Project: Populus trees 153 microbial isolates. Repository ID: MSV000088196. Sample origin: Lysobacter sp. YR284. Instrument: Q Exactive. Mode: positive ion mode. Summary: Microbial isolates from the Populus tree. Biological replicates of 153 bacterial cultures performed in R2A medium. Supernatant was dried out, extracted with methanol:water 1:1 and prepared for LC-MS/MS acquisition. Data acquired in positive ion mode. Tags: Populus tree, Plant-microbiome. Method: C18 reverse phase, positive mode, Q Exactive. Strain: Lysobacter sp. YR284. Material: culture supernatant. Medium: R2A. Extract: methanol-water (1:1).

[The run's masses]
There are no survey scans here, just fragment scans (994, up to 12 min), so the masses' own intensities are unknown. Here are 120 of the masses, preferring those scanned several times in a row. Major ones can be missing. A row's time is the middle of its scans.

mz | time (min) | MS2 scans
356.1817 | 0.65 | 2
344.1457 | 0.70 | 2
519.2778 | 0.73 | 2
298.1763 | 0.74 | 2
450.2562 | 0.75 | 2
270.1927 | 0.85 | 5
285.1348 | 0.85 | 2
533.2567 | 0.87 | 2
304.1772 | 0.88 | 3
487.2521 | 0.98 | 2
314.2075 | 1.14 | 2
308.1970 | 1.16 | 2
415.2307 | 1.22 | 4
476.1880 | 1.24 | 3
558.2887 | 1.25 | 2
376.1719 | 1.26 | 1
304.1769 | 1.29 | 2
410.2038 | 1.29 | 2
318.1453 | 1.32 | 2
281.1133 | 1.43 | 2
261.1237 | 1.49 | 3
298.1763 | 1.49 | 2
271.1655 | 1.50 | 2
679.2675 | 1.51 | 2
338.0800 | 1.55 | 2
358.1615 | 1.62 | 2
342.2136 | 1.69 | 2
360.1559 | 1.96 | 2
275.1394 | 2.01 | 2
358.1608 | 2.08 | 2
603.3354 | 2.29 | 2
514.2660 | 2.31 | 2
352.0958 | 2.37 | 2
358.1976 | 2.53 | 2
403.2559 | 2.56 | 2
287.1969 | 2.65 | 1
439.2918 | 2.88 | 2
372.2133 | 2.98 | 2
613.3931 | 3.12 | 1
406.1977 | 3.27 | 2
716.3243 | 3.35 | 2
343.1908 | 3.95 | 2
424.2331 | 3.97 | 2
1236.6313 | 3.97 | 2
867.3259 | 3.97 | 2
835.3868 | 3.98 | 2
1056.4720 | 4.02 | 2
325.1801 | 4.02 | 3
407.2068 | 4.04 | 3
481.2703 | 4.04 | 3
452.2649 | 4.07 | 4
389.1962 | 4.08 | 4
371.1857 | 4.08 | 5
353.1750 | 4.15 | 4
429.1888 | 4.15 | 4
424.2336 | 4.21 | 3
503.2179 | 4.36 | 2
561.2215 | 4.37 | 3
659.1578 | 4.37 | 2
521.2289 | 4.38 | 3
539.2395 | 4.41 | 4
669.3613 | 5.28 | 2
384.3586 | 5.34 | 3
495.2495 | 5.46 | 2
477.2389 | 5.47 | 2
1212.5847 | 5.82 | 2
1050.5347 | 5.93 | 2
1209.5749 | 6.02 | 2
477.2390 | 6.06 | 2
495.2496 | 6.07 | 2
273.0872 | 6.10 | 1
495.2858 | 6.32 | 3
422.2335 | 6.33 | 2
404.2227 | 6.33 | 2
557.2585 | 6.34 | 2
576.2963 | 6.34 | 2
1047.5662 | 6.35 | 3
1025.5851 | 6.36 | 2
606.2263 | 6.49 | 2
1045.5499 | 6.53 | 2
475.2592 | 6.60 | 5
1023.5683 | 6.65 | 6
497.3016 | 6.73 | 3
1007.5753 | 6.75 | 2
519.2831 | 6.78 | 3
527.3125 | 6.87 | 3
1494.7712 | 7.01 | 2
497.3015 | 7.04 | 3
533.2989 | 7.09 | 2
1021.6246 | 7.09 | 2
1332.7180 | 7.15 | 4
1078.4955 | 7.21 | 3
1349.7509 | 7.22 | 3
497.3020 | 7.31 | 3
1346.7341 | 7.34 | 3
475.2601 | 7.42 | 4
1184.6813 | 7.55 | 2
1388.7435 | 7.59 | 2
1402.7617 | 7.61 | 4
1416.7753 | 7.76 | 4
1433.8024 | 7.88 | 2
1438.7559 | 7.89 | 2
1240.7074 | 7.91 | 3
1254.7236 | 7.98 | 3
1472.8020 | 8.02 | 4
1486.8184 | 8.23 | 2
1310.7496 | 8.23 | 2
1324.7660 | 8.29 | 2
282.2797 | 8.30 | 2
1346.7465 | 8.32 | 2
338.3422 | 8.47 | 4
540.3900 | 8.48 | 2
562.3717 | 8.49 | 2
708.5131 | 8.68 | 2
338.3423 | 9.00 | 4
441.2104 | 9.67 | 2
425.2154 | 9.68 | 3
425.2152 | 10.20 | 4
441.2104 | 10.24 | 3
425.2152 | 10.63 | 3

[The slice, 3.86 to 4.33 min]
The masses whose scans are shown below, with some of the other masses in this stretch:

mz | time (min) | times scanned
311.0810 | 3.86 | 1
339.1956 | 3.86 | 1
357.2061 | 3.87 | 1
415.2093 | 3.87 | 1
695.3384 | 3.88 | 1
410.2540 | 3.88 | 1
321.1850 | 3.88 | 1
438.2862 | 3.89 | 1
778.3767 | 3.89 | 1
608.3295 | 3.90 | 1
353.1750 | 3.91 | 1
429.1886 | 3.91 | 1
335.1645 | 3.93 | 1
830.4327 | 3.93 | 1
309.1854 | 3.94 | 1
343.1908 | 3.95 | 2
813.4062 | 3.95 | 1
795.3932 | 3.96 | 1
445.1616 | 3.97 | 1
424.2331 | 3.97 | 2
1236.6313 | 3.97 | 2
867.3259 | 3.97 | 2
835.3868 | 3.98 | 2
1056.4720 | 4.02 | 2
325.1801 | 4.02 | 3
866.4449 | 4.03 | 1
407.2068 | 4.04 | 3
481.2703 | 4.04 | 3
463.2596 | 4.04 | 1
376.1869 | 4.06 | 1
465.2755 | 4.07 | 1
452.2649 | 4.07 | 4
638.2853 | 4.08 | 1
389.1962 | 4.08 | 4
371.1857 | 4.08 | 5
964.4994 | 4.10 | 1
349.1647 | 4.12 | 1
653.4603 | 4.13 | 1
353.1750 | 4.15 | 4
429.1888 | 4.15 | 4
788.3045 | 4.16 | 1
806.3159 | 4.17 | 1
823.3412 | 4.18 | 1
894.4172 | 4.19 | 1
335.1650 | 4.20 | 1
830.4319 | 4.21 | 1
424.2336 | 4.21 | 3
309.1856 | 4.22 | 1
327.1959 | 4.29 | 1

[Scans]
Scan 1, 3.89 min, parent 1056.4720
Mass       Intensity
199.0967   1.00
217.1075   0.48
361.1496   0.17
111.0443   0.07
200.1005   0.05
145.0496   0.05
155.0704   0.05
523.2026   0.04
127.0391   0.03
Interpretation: Small ions: 145.0496 C6H9O4+, 111.0443 C6H7O2+. No confident formula. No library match.

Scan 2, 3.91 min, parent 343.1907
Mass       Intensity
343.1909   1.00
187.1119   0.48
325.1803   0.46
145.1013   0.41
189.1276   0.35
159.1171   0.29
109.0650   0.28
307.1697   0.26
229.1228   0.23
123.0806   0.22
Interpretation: Ion formula C21H27O4+; adduct and structure open.
Assigned peaks:
- m/z 109.0650 C7H9O+
- m/z 123.0806 C8H11O+
- m/z 145.1013 C11H13+ (C10H14O4 lost)
- m/z 159.1171 C12H15+ (C9H12O4 lost)
- m/z 187.1119 C13H15O+ (C8H12O3 lost)
- m/z 189.1276 C13H17O+ (C8H10O3 lost)
- m/z 229.1228 C15H17O2+ (C6H10O2 lost)
- m/z 307.1697 C21H23O2+ (2 H2O lost)
- m/z 325.1803 C21H25O3+ (H2O lost)
- m/z 343.1909 C21H27O4+ (precursor)

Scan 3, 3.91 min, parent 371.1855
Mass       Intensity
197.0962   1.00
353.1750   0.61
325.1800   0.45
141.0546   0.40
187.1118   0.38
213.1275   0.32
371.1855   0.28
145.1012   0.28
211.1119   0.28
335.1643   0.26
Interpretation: Ion formula C22H27O5+; adduct and structure open.
Assigned peaks:
- m/z 141.0546 C7H9O3+
- m/z 145.1012 C11H13+
- m/z 187.1118 C13H15O+ (C9H12O4 lost)
- m/z 197.0962 C14H13O+ (C8H14O4 lost)
- m/z 211.1119 C15H15O+ (C7H12O4 lost)
- m/z 213.1275 C15H17O+ (C7H10O4 lost)
- m/z 325.1800 C21H25O3+ (CH2O2 lost)
- m/z 335.1643 C22H23O3+ (2 H2O lost)
- m/z 353.1750 C22H25O4+ (H2O lost)
- m/z 371.1855 C22H27O5+ (precursor)

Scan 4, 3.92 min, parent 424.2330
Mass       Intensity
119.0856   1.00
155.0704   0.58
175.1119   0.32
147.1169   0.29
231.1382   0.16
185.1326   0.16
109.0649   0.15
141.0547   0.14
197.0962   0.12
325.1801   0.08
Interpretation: C22H34NO7+; most likely C22H30O7 as [M+NH4]+. No structure assigned.
Assigned peaks:
- m/z 109.0649 C7H9O+
- m/z 119.0856 C9H11+
- m/z 141.0547 C7H9O3+
- m/z 147.1169 C11H15+
- m/z 155.0704 C8H11O3+
- m/z 175.1119 C12H15O+
- m/z 185.1326 C14H17+
- m/z 197.0962 C14H13O+
- m/z 231.1382 C15H19O2+ (C7H15NO5 lost)
- m/z 325.1801 C21H25O3+

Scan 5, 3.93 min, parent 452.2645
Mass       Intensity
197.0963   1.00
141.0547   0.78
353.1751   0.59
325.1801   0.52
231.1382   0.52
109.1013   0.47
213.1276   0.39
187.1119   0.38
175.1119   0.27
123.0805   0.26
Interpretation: C24H38NO7+; most likely C24H34O7 as [M+NH4]+. No structure assigned.
Assigned peaks:
- m/z 109.1013 C8H13+
- m/z 123.0805 C8H11O+
- m/z 141.0547 C7H9O3+
- m/z 175.1119 C12H15O+
- m/z 187.1119 C13H15O+
- m/z 197.0963 C14H13O+
- m/z 213.1276 C15H17O+
- m/z 231.1382 C15H19O2+
- m/z 325.1801 C21H25O3+
- m/z 353.1751 C22H25O4+

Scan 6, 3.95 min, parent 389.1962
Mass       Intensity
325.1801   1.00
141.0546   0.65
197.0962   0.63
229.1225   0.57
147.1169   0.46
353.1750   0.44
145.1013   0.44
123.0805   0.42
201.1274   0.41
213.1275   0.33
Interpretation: Ion formula C22H29O6+; adduct and structure open.
Assigned peaks:
- m/z 123.0805 C8H11O+
- m/z 141.0546 C7H9O3+
- m/z 145.1013 C11H13+
- m/z 147.1169 C11H15+
- m/z 197.0962 C14H13O+ (C8H16O5 lost)
- m/z 201.1274 C14H17O+ (C8H12O5 lost)
- m/z 213.1275 C15H17O+ (C7H12O5 lost)
- m/z 229.1225 C15H17O2+ (C7H12O4 lost)
- m/z 325.1801 C21H25O3+ (CH2O2 + H2O lost)
- m/z 353.1750 C22H25O4+ (2 H2O lost)

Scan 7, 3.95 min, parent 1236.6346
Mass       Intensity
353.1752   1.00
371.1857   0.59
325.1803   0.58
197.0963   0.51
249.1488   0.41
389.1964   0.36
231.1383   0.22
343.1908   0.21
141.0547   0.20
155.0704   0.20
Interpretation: Small ions: 155.0704 C8H11O3+, 141.0547 C7H9O3+. No confident formula. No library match.

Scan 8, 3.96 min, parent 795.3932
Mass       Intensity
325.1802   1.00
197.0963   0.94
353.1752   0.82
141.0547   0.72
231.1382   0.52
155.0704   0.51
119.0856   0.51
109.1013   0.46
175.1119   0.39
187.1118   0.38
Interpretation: Ion formula probably C44H59O13+. This ion alone may not settle the call.
Assigned peaks:
- m/z 109.1013 C8H13+
- m/z 119.0856 C9H11+
- m/z 141.0547 C7H9O3+
- m/z 155.0704 C8H11O3+
- m/z 175.1119 C12H15O+
- m/z 187.1118 C13H15O+
- m/z 197.0963 C14H13O+
- m/z 231.1382 C15H19O2+
- m/z 325.1802 C21H25O3+
- m/z 353.1752 C22H25O4+

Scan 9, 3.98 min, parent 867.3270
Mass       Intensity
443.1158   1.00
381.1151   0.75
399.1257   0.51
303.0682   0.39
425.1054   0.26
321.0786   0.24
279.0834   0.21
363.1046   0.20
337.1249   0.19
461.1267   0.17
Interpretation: No confident formula. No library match.

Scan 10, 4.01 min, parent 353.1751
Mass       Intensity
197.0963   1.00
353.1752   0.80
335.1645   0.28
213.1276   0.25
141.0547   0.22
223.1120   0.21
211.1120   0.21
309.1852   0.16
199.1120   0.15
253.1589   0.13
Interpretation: Ion formula C22H25O4+; adduct and structure open.
Assigned peaks:
- m/z 141.0547 C7H9O3+
- m/z 197.0963 C14H13O+ (C8H12O3 lost)
- m/z 199.1120 C14H15O+ (C8H10O3 lost)
- m/z 211.1120 C15H15O+ (C7H10O3 lost)
- m/z 213.1276 C15H17O+ (C7H8O3 lost)
- m/z 223.1120 C16H15O+ (C6H10O3 lost)
- m/z 253.1589 C18H21O+ (C4H4O3 lost)
- m/z 309.1852 C21H25O2+ (CO2 lost)
- m/z 335.1645 C22H23O3+ (H2O lost)
- m/z 353.1752 C22H25O4+ (precursor)

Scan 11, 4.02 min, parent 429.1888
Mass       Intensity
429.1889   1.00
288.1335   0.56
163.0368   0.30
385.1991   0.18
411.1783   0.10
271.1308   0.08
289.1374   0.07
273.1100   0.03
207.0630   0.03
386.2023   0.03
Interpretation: C22H30NaO7+; most likely C22H30O7 as [M+Na]+. No structure assigned.
Assigned peaks:
- m/z 163.0368 C7H8NaO3+
- m/z 207.0630 C9H12NaO4+
- m/z 271.1308 C15H20NaO3+ (C7H10O4 lost)
- m/z 273.1100 C14H18NaO4+ (C8H12O3 lost)
- m/z 288.1335 C15H21NaO4+•
- m/z 385.1991 C21H30NaO5+ (CO2 lost)
- m/z 411.1783 C22H28NaO6+ (H2O lost)
- m/z 429.1889 C22H30NaO7+ (precursor)

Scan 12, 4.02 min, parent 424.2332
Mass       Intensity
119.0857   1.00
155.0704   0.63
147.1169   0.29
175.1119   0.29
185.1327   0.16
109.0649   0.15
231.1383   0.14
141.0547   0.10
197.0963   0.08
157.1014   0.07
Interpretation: C22H34NO7+; most likely C22H30O7 as [M+NH4]+. No structure assigned.
Assigned peaks:
- m/z 109.0649 C7H9O+
- m/z 119.0857 C9H11+
- m/z 141.0547 C7H9O3+
- m/z 147.1169 C11H15+
- m/z 155.0704 C8H11O3+
- m/z 157.1014 C12H13+
- m/z 175.1119 C12H15O+
- m/z 185.1327 C14H17+
- m/z 197.0963 C14H13O+
- m/z 231.1383 C15H19O2+ (C7H15NO5 lost)

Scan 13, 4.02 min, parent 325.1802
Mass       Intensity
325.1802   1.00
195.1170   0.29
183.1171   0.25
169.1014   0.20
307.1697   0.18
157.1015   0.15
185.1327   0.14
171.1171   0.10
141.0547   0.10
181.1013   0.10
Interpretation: Ion formula C21H25O3+; adduct and structure open.
Assigned peaks:
- m/z 141.0547 C7H9O3+ (C14H16 lost)
- m/z 157.1015 C12H13+ (C9H12O3 lost)
- m/z 169.1014 C13H13+ (C8H12O3 lost)
- m/z 171.1171 C13H15+ (C8H10O3 lost)
- m/z 181.1013 C14H13+ (C7H12O3 lost)
- m/z 183.1171 C14H15+ (C7H10O3 lost)
- m/z 185.1327 C14H17+ (C7H8O3 lost)
- m/z 195.1170 C15H15+ (C6H10O3 lost)
- m/z 307.1697 C21H23O2+ (H2O lost)
- m/z 325.1802 C21H25O3+ (precursor)

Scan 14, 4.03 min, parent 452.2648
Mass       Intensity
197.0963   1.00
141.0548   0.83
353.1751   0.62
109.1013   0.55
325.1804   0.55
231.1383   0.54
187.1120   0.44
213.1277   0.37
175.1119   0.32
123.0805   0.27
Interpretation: C24H38NO7+; most likely C24H34O7 as [M+NH4]+. No structure assigned.
Assigned peaks:
- m/z 109.1013 C8H13+
- m/z 123.0805 C8H11O+
- m/z 141.0548 C7H9O3+
- m/z 175.1119 C12H15O+
- m/z 187.1120 C13H15O+
- m/z 197.0963 C14H13O+
- m/z 213.1277 C15H17O+
- m/z 231.1383 C15H19O2+
- m/z 325.1804 C21H25O3+
- m/z 353.1751 C22H25O4+

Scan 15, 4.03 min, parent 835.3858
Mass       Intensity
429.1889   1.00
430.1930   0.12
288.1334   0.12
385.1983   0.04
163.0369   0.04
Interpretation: Elutes with scan 4, and the two masses fit one molecule, C22H30O7, as [M+NH4]+ there and [2M+Na]+ here. The ion is then C44H60NaO14+.
Assigned peaks:
- m/z 288.1334 C15H21NaO4+•
- m/z 385.1983 C21H30NaO5+
- m/z 429.1889 C22H30NaO7+

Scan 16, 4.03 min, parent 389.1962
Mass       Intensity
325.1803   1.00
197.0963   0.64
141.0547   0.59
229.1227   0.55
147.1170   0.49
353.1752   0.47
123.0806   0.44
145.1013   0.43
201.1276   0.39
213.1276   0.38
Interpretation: Ion formula C22H29O6+; adduct and structure open.
Assigned peaks:
- m/z 123.0806 C8H11O+
- m/z 141.0547 C7H9O3+
- m/z 145.1013 C11H13+
- m/z 147.1170 C11H15+
- m/z 197.0963 C14H13O+ (C8H16O5 lost)
- m/z 201.1276 C14H17O+ (C8H12O5 lost)
- m/z 213.1276 C15H17O+ (C7H12O5 lost)
- m/z 229.1227 C15H17O2+ (C7H12O4 lost)
- m/z 325.1803 C21H25O3+ (CH2O2 + H2O lost)
- m/z 353.1752 C22H25O4+ (2 H2O lost)

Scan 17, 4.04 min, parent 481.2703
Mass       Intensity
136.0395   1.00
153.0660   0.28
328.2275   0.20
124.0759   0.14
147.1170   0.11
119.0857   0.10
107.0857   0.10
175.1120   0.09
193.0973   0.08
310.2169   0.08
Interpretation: Ion formula C28H37N2O5+; adduct and structure open.
Assigned peaks:
- m/z 107.0857 C8H11+
- m/z 119.0857 C9H11+
- m/z 124.0759 C7H10NO+
- m/z 136.0395 C7H6NO2+
- m/z 147.1170 C11H15+
- m/z 153.0660 C7H9N2O2+
- m/z 175.1120 C12H15O+
- m/z 193.0973 C10H13N2O2+
- m/z 310.2169 C21H28NO+ (C7H9NO4 lost)
- m/z 328.2275 C21H30NO2+ (C7H7NO3 lost)

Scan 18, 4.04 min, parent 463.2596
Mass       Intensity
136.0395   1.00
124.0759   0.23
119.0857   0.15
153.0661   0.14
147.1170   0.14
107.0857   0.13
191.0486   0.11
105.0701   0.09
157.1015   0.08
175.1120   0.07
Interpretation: Ion formula C28H35N2O4+; adduct and structure open. This ion alone may not settle the call.
Assigned peaks:
- m/z 105.0701 C8H9+
- m/z 107.0857 C8H11+
- m/z 119.0857 C9H11+
- m/z 124.0759 C7H10NO+
- m/z 136.0395 C7H6NO2+
- m/z 147.1170 C11H15+
- m/z 153.0661 C7H9N2O2+
- m/z 157.1015 C12H13+
- m/z 175.1120 C12H15O+

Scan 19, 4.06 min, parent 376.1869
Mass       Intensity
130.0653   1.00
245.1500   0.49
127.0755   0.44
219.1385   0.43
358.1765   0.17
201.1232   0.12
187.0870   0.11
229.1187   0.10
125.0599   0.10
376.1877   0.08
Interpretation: C19H26N3O5+; most likely C19H25N3O5 as [M+H]+. No structure assigned.
Assigned peaks:
- m/z 125.0599 C7H9O2+
- m/z 127.0755 C7H11O2+
- m/z 130.0653 C9H8N+
- m/z 187.0870 C11H11N2O+ (C8H15NO4 lost)
- m/z 201.1232 C9H17N2O3+ (C10H9NO2 lost)
- m/z 219.1385 C14H19O2+ (C5H7N3O3 lost)
- m/z 229.1187 C10H17N2O4+ (C9H9NO lost)
- m/z 245.1500 C11H21N2O4+ (C8H5NO lost)
- m/z 358.1765 C19H24N3O4+ (H2O lost)
- m/z 376.1877 C19H26N3O5+ (precursor)

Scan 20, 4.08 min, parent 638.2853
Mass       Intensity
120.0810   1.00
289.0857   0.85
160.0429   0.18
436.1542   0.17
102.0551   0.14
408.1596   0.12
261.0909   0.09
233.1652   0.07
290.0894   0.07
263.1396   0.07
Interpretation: Ion formula probably C29H44N5O9S+.
Assigned peaks:
- m/z 102.0551 C4H8NO2+
- m/z 120.0810 C8H10N+
- m/z 160.0429 C6H10NO2S+
- m/z 233.1652 C14H21N2O+
- m/z 263.1396 C14H19N2O3+
- m/z 408.1596 C19H26N3O5S+
- m/z 436.1542 C20H26N3O6S+

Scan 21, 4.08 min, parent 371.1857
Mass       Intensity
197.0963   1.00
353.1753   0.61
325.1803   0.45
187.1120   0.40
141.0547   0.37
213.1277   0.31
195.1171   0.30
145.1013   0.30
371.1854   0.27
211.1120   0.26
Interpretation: Ion formula C22H27O5+; adduct and structure open.
Assigned peaks:
- m/z 141.0547 C7H9O3+
- m/z 145.1013 C11H13+
- m/z 187.1120 C13H15O+ (C9H12O4 lost)
- m/z 195.1171 C15H15+ (C7H12O5 lost)
- m/z 197.0963 C14H13O+ (C8H14O4 lost)
- m/z 211.1120 C15H15O+ (C7H12O4 lost)
- m/z 213.1277 C15H17O+ (C7H10O4 lost)
- m/z 325.1803 C21H25O3+ (CH2O2 lost)
- m/z 353.1753 C22H25O4+ (H2O lost)
- m/z 371.1854 C22H27O5+ (precursor)

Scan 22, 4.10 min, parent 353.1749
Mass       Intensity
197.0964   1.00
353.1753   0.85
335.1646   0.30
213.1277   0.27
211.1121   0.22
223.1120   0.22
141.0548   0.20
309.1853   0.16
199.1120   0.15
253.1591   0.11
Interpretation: Ion formula C22H25O4+; adduct and structure open.
Assigned peaks:
- m/z 141.0548 C7H9O3+
- m/z 197.0964 C14H13O+ (C8H12O3 lost)
- m/z 199.1120 C14H15O+ (C8H10O3 lost)
- m/z 211.1121 C15H15O+ (C7H10O3 lost)
- m/z 213.1277 C15H17O+ (C7H8O3 lost)
- m/z 223.1120 C16H15O+ (C6H10O3 lost)
- m/z 253.1591 C18H21O+ (C4H4O3 lost)
- m/z 309.1853 C21H25O2+ (CO2 lost)
- m/z 335.1646 C22H23O3+ (H2O lost)
- m/z 353.1753 C22H25O4+ (precursor)

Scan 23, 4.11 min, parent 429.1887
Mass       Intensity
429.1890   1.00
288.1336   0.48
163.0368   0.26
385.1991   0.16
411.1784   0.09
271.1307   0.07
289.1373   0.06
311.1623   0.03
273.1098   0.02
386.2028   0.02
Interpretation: C22H30NaO7+; most likely C22H30O7 as [M+Na]+. No structure assigned.
Assigned peaks:
- m/z 163.0368 C7H8NaO3+
- m/z 271.1307 C15H20NaO3+ (C7H10O4 lost)
- m/z 273.1098 C14H18NaO4+ (C8H12O3 lost)
- m/z 288.1336 C15H21NaO4+•
- m/z 311.1623 C18H24NaO3+ (C4H6O4 lost)
- m/z 385.1991 C21H30NaO5+ (CO2 lost)
- m/z 411.1784 C22H28NaO6+ (H2O lost)
- m/z 429.1890 C22H30NaO7+ (precursor)

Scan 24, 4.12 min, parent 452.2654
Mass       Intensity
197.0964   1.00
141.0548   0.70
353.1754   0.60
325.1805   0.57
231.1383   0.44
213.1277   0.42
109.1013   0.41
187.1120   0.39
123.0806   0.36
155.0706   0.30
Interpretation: C24H38NO7+; most likely C24H34O7 as [M+NH4]+. No structure assigned.
Assigned peaks:
- m/z 109.1013 C8H13+
- m/z 123.0806 C8H11O+
- m/z 141.0548 C7H9O3+
- m/z 155.0706 C8H11O3+
- m/z 187.1120 C13H15O+
- m/z 197.0964 C14H13O+
- m/z 213.1277 C15H17O+
- m/z 231.1383 C15H19O2+
- m/z 325.1805 C21H25O3+
- m/z 353.1754 C22H25O4+

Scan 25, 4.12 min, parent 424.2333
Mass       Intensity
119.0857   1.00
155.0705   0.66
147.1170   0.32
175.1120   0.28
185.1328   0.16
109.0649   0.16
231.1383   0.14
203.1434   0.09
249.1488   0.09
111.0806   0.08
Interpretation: Comes out with scan 11, and together they fit one molecule, C22H30O7, as [M+Na]+ there and [M+NH4]+ here. That would make the ion C22H34NO7+.
Assigned peaks:
- m/z 109.0649 C7H9O+
- m/z 111.0806 C7H11O+
- m/z 119.0857 C9H11+
- m/z 147.1170 C11H15+
- m/z 155.0705 C8H11O3+
- m/z 175.1120 C12H15O+
- m/z 185.1328 C14H17+
- m/z 203.1434 C14H19O+
- m/z 231.1383 C15H19O2+ (C7H15NO5 lost)
- m/z 249.1488 C15H21O3+ (C7H13NO4 lost)

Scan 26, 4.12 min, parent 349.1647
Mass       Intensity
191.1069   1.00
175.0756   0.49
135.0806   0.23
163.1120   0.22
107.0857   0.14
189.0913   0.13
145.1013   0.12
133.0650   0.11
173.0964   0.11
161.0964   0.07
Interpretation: C19H25O6+; most likely C19H24O6 as [M+H]+. No structure assigned.
Assigned peaks:
- m/z 107.0857 C8H11+
- m/z 133.0650 C9H9O+
- m/z 135.0806 C9H11O+
- m/z 145.1013 C11H13+
- m/z 161.0964 C11H13O+ (C8H12O5 lost)
- m/z 163.1120 C11H15O+ (C8H10O5 lost)
- m/z 173.0964 C12H13O+ (C7H12O5 lost)
- m/z 175.0756 C11H11O2+ (C8H14O4 lost)
- m/z 189.0913 C12H13O2+ (C7H12O4 lost)
- m/z 191.1069 C12H15O2+ (C7H10O4 lost)
Possible structures for C19H24O6 [M+H]+ (probability):
- C=C(C)C1CC=C2C(=O)OC(CC3(C)CC(=O)C(CC(=O)C1)O3)C2O: 0.26
- Presaccharothriolide X, CC1=CC(C)C(c2cc(O)cc(O)c2)OC(=O)C(C)C(O)C(C)C1=O: 0.16
- Abybetaomicin H, CC1CC(C)C(=O)C2=C3OC4C(C)CC3(OC2=O)C(CCC1=O)C4O: 0.05
- Abyssomicin 3, CC1CCC(=O)C2=C3OC4(C)C(C)CC3(OC2=O)C(CCC1=O)C4O: 0.03
- other: 0.50

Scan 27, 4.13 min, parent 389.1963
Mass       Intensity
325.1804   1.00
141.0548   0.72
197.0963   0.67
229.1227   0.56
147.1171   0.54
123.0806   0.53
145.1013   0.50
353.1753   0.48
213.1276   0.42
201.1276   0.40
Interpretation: Ion formula C22H29O6+; adduct and structure open.
Assigned peaks:
- m/z 123.0806 C8H11O+
- m/z 141.0548 C7H9O3+
- m/z 145.1013 C11H13+
- m/z 147.1171 C11H15+
- m/z 197.0963 C14H13O+ (C8H16O5 lost)
- m/z 201.1276 C14H17O+ (C8H12O5 lost)
- m/z 213.1276 C15H17O+ (C7H12O5 lost)
- m/z 229.1227 C15H17O2+ (C7H12O4 lost)
- m/z 325.1804 C21H25O3+ (CH2O2 + H2O lost)
- m/z 353.1753 C22H25O4+ (2 H2O lost)

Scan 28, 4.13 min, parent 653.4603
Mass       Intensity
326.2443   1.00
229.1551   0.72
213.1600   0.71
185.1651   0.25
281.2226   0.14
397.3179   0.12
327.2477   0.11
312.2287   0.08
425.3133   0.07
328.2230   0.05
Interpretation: C33H61N6O7+; most likely C33H60N6O7 as [M+H]+. No structure assigned.
Assigned peaks:
- m/z 185.1651 C10H21N2O+
- m/z 213.1600 C11H21N2O2+
- m/z 229.1551 C11H21N2O3+
- m/z 281.2226 C16H29N2O2+
- m/z 312.2287 C16H30N3O3+
- m/z 326.2443 C17H32N3O3+
- m/z 328.2230 C16H30N3O4+
- m/z 397.3179 C21H41N4O3+
- m/z 425.3133 C22H41N4O4+

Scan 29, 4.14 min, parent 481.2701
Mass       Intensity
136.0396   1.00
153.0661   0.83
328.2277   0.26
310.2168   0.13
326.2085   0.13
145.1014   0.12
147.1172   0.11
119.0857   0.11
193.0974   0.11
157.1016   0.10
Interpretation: Ion formula C28H37N2O5+; adduct and structure open.
Assigned peaks:
- m/z 119.0857 C9H11+
- m/z 136.0396 C7H6NO2+
- m/z 145.1014 C11H13+
- m/z 147.1172 C11H15+
- m/z 153.0661 C7H9N2O2+
- m/z 157.1016 C12H13+
- m/z 193.0974 C10H13N2O2+
- m/z 310.2168 C21H28NO+ (C7H9NO4 lost)
- m/z 326.2085 C18H30O5+•
- m/z 328.2277 C21H30NO2+ (C7H7NO3 lost)

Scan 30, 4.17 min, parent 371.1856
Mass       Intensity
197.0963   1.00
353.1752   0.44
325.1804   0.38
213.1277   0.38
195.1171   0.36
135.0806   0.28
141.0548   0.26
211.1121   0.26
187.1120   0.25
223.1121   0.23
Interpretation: Ion formula C22H27O5+; adduct and structure open.
Assigned peaks:
- m/z 135.0806 C9H11O+
- m/z 141.0548 C7H9O3+
- m/z 187.1120 C13H15O+ (C9H12O4 lost)
- m/z 195.1171 C15H15+ (C7H12O5 lost)
- m/z 197.0963 C14H13O+ (C8H14O4 lost)
- m/z 211.1121 C15H15O+ (C7H12O4 lost)
- m/z 213.1277 C15H17O+ (C7H10O4 lost)
- m/z 223.1121 C16H15O+ (C6H12O4 lost)
- m/z 325.1804 C21H25O3+ (CH2O2 lost)
- m/z 353.1752 C22H25O4+ (H2O lost)

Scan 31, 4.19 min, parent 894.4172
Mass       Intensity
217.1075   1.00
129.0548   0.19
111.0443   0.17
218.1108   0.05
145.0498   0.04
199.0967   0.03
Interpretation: Small ions: 129.0548 C6H9O3+, 111.0443 C6H7O2+. No confident formula. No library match.

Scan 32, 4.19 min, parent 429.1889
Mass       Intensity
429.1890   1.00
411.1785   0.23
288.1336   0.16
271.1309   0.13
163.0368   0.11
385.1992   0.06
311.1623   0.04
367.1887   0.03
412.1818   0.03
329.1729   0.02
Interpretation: C22H30NaO7+; most likely C22H30O7 as [M+Na]+. No structure assigned.
Assigned peaks:
- m/z 163.0368 C7H8NaO3+
- m/z 271.1309 C15H20NaO3+ (C7H10O4 lost)
- m/z 288.1336 C15H21NaO4+•
- m/z 311.1623 C18H24NaO3+ (C4H6O4 lost)
- m/z 329.1729 C18H26NaO4+ (C4H4O3 lost)
- m/z 367.1887 C21H28NaO4+ (CH2O3 lost)
- m/z 385.1992 C21H30NaO5+ (CO2 lost)
- m/z 411.1785 C22H28NaO6+ (H2O lost)
- m/z 429.1890 C22H30NaO7+ (precursor)

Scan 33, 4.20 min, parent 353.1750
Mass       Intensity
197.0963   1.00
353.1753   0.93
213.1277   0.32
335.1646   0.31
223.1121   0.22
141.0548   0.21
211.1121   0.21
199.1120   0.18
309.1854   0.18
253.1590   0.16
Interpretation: Ion formula C22H25O4+; adduct and structure open.
Assigned peaks:
- m/z 141.0548 C7H9O3+
- m/z 197.0963 C14H13O+ (C8H12O3 lost)
- m/z 199.1120 C14H15O+ (C8H10O3 lost)
- m/z 211.1121 C15H15O+ (C7H10O3 lost)
- m/z 213.1277 C15H17O+ (C7H8O3 lost)
- m/z 223.1121 C16H15O+ (C6H10O3 lost)
- m/z 253.1590 C18H21O+ (C4H4O3 lost)
- m/z 309.1854 C21H25O2+ (CO2 lost)
- m/z 335.1646 C22H23O3+ (H2O lost)
- m/z 353.1753 C22H25O4+ (precursor)

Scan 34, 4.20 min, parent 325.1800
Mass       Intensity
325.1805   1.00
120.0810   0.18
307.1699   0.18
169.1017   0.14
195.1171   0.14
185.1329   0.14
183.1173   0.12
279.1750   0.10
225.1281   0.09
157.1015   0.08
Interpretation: Mass differences fit H2O to 307.1699, CH2O2 to 279.1750. Small ions: 169.1017 C13H13+, 157.1015 C12H13+, 120.0810 C8H10N+. Often a marker: 120.0810 (phenylalanine immonium); isomers are possible. No confident formula. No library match.

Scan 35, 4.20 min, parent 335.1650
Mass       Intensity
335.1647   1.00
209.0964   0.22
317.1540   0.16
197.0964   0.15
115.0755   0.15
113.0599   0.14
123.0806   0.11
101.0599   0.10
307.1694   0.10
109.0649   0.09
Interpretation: The ion is best explained as C22H23O3+.
Assigned peaks:
- m/z 101.0599 C5H9O2+
- m/z 109.0649 C7H9O+
- m/z 113.0599 C6H9O2+
- m/z 115.0755 C6H11O2+
- m/z 123.0806 C8H11O+
- m/z 197.0964 C14H13O+ (C8H10O2 lost)
- m/z 209.0964 C15H13O+ (C7H10O2 lost)
- m/z 307.1694 C21H23O2+ (CO lost)
- m/z 317.1540 C22H21O2+ (H2O lost)
- m/z 335.1647 C22H23O3+ (precursor)

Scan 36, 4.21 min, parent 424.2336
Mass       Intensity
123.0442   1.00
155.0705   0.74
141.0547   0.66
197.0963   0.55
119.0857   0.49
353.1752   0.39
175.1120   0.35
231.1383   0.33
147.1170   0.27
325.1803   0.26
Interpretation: Comes out with scan 11, and together they fit one molecule, C22H30O7, as [M+Na]+ there and [M+NH4]+ here. So this ion is probably C22H34NO7+.
Assigned peaks:
- m/z 119.0857 C9H11+
- m/z 123.0442 C7H7O2+
- m/z 141.0547 C7H9O3+
- m/z 147.1170 C11H15+
- m/z 155.0705 C8H11O3+
- m/z 175.1120 C12H15O+
- m/z 197.0963 C14H13O+
- m/z 231.1383 C15H19O2+ (C7H15NO5 lost)
- m/z 325.1803 C21H25O3+
- m/z 353.1752 C22H25O4+

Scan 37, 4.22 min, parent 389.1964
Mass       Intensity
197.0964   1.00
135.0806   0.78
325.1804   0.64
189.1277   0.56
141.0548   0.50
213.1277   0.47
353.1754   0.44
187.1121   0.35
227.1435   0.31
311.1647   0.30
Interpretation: Ion formula C22H29O6+; adduct and structure open.
Assigned peaks:
- m/z 135.0806 C9H11O+
- m/z 141.0548 C7H9O3+
- m/z 187.1121 C13H15O+
- m/z 189.1277 C13H17O+
- m/z 197.0964 C14H13O+ (C8H16O5 lost)
- m/z 213.1277 C15H17O+ (C7H12O5 lost)
- m/z 227.1435 C16H19O+ (C6H10O5 lost)
- m/z 311.1647 C20H23O3+ (C2H6O3 lost)
- m/z 325.1804 C21H25O3+ (CH2O2 + H2O lost)
- m/z 353.1754 C22H25O4+ (2 H2O lost)

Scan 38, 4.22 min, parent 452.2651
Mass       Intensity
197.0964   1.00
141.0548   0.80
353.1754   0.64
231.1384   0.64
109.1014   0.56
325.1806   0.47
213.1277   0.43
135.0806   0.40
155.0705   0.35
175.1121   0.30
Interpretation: C24H38NO7+; most likely C24H34O7 as [M+NH4]+. No structure assigned.
Assigned peaks:
- m/z 109.1014 C8H13+
- m/z 135.0806 C9H11O+
- m/z 141.0548 C7H9O3+
- m/z 155.0705 C8H11O3+
- m/z 175.1121 C12H15O+
- m/z 197.0964 C14H13O+
- m/z 213.1277 C15H17O+
- m/z 231.1384 C15H19O2+
- m/z 325.1806 C21H25O3+
- m/z 353.1754 C22H25O4+

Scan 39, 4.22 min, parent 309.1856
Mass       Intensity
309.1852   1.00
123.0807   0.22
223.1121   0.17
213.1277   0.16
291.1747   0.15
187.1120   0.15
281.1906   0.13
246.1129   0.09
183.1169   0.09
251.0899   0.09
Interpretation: Ion formula probably C21H25O2+.
Assigned peaks:
- m/z 123.0807 C8H11O+ (C13H14O lost)
- m/z 183.1169 C14H15+ (C7H10O2 lost)
- m/z 187.1120 C13H15O+ (C8H10O lost)
- m/z 213.1277 C15H17O+ (C6H8O lost)
- m/z 223.1121 C16H15O+ (C5H10O lost)
- m/z 281.1906 C20H25O+ (CO lost)
- m/z 291.1747 C21H23O+ (H2O lost)
- m/z 309.1852 C21H25O2+ (precursor)

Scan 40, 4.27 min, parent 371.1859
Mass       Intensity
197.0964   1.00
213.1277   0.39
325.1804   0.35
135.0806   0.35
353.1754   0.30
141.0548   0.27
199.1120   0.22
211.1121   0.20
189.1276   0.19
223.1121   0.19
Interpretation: Ion formula C22H27O5+; adduct and structure open.
Assigned peaks:
- m/z 135.0806 C9H11O+
- m/z 141.0548 C7H9O3+
- m/z 189.1276 C13H17O+ (C9H10O4 lost)
- m/z 197.0964 C14H13O+ (C8H14O4 lost)
- m/z 199.1120 C14H15O+ (C8H12O4 lost)
- m/z 211.1121 C15H15O+ (C7H12O4 lost)
- m/z 213.1277 C15H17O+ (C7H10O4 lost)
- m/z 223.1121 C16H15O+ (C6H12O4 lost)
- m/z 325.1804 C21H25O3+ (CH2O2 lost)
- m/z 353.1754 C22H25O4+ (H2O lost)

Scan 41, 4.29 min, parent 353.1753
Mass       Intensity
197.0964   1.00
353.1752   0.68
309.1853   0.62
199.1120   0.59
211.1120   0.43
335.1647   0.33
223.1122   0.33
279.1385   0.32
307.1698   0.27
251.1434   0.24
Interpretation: Ion formula C22H25O4+; adduct and structure open.
Assigned peaks:
- m/z 197.0964 C14H13O+ (C8H12O3 lost)
- m/z 199.1120 C14H15O+ (C8H10O3 lost)
- m/z 211.1120 C15H15O+ (C7H10O3 lost)
- m/z 223.1122 C16H15O+ (C6H10O3 lost)
- m/z 251.1434 C18H19O+ (C4H6O3 lost)
- m/z 279.1385 C19H19O2+ (C3H6O2 lost)
- m/z 307.1698 C21H23O2+ (CH2O2 lost)
- m/z 309.1853 C21H25O2+ (CO2 lost)
- m/z 335.1647 C22H23O3+ (H2O lost)
- m/z 353.1752 C22H25O4+ (precursor)

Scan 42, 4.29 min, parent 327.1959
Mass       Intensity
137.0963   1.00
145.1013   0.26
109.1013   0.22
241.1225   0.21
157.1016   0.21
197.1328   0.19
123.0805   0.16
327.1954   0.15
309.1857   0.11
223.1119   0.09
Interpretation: Ion formula C21H27O3+; adduct and structure open.
Assigned peaks:
- m/z 109.1013 C8H13+
- m/z 123.0805 C8H11O+
- m/z 137.0963 C9H13O+ (C12H14O2 lost)
- m/z 145.1013 C11H13+ (C10H14O3 lost)
- m/z 157.1016 C12H13+ (C9H14O3 lost)
- m/z 197.1328 C15H17+ (C6H10O3 lost)
- m/z 223.1119 C16H15O+ (C5H12O2 lost)
- m/z 241.1225 C16H17O2+ (C5H10O lost)
- m/z 309.1857 C21H25O2+ (H2O lost)
- m/z 327.1954 C21H27O3+ (precursor)

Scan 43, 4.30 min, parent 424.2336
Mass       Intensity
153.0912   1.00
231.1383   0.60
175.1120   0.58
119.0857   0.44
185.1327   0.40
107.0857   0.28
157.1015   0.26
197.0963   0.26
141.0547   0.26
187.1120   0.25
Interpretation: This mass peaks at the same time as that of scan 11, and together they fit one molecule, C22H30O7, as [M+Na]+ there and [M+NH4]+ here. The ion is then C22H34NO7+.
Assigned peaks:
- m/z 107.0857 C8H11+
- m/z 119.0857 C9H11+
- m/z 141.0547 C7H9O3+
- m/z 153.0912 C9H13O2+
- m/z 157.1015 C12H13+
- m/z 175.1120 C12H15O+
- m/z 185.1327 C14H17+
- m/z 187.1120 C13H15O+
- m/z 197.0963 C14H13O+
- m/z 231.1383 C15H19O2+ (C7H15NO5 lost)

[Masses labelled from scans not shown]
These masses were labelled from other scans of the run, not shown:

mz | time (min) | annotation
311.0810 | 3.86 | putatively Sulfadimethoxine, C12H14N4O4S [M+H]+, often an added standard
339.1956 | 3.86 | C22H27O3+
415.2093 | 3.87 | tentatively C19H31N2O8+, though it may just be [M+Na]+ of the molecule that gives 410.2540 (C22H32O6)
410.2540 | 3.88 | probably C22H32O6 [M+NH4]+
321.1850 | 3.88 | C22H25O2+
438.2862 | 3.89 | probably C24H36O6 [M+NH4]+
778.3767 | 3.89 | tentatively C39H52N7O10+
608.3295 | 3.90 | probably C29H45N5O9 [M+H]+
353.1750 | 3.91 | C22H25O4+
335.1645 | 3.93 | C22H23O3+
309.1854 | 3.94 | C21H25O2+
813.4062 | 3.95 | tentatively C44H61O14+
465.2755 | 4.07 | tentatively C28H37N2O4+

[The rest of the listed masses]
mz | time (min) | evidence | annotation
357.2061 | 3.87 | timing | probably [M+H-2H2O]+ of the molecule that gives 410.2540 (C22H32O6)
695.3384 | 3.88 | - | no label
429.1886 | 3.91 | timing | probably [M+Na]+ of the molecule that gives 424.2331 (C22H30O7)
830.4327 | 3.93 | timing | probably [2M+NH4]+ of the molecule that gives 424.2331 (C22H30O7)
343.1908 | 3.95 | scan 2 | C21H27O4+
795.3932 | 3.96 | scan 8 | tentatively C44H59O13+
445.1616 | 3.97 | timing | probably [M+K]+ of the molecule that gives 424.2331 (C22H30O7)
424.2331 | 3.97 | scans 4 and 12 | probably C22H30O7 [M+NH4]+
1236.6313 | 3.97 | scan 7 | no label
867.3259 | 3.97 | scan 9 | no label
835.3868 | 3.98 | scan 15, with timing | probably [2M+Na]+ of the molecule that gives 424.2331 (C22H30O7)
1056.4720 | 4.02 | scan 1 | no label
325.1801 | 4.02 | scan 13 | C21H25O3+
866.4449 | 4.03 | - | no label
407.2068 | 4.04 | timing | probably [M+H]+ of the molecule that gives 424.2331 (C22H30O7)
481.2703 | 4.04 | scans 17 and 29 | C28H37N2O5+
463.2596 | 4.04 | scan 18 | probably C28H35N2O4+
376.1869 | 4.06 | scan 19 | probably C19H25N3O5 [M+H]+
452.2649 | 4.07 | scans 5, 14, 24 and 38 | probably C24H34O7 [M+NH4]+
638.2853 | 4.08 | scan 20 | tentatively C29H44N5O9S+
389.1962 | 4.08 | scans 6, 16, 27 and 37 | C22H29O6+
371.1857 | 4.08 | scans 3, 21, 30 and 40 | C22H27O5+
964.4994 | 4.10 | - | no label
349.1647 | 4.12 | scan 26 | probably C19H24O6 [M+H]+
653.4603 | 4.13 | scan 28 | probably C33H60N6O7 [M+H]+
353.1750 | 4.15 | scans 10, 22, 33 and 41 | C22H25O4+
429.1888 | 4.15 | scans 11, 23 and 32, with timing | probably [M+Na]+ of the molecule that gives 424.2336 (C22H30O7)
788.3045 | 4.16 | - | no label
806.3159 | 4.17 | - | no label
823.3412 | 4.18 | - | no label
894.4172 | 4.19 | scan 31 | no label
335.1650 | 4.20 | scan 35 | C22H23O3+
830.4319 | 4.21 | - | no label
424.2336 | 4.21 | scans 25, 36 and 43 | probably C22H30O7 [M+NH4]+
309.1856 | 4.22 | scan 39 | tentatively C21H25O2+
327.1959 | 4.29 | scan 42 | C21H27O3+

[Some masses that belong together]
- At 3.88 min, 2 masses probably come from one molecule, C22H32O6: 410.2540 [M+NH4]+ and 357.2061 [M+H-2H2O]+.
- At 3.97 min, 6 masses probably come from one molecule, C22H30O7: 424.2331 [M+NH4]+, 407.2068 [M+H]+, 429.1886 [M+Na]+, 445.1616 [M+K]+, 835.3868 [2M+Na]+ and 830.4327 [2M+NH4]+.
- At 4.21 min, 2 masses probably come from one molecule, C22H30O7: 424.2336 [M+NH4]+ and 429.1888 [M+Na]+.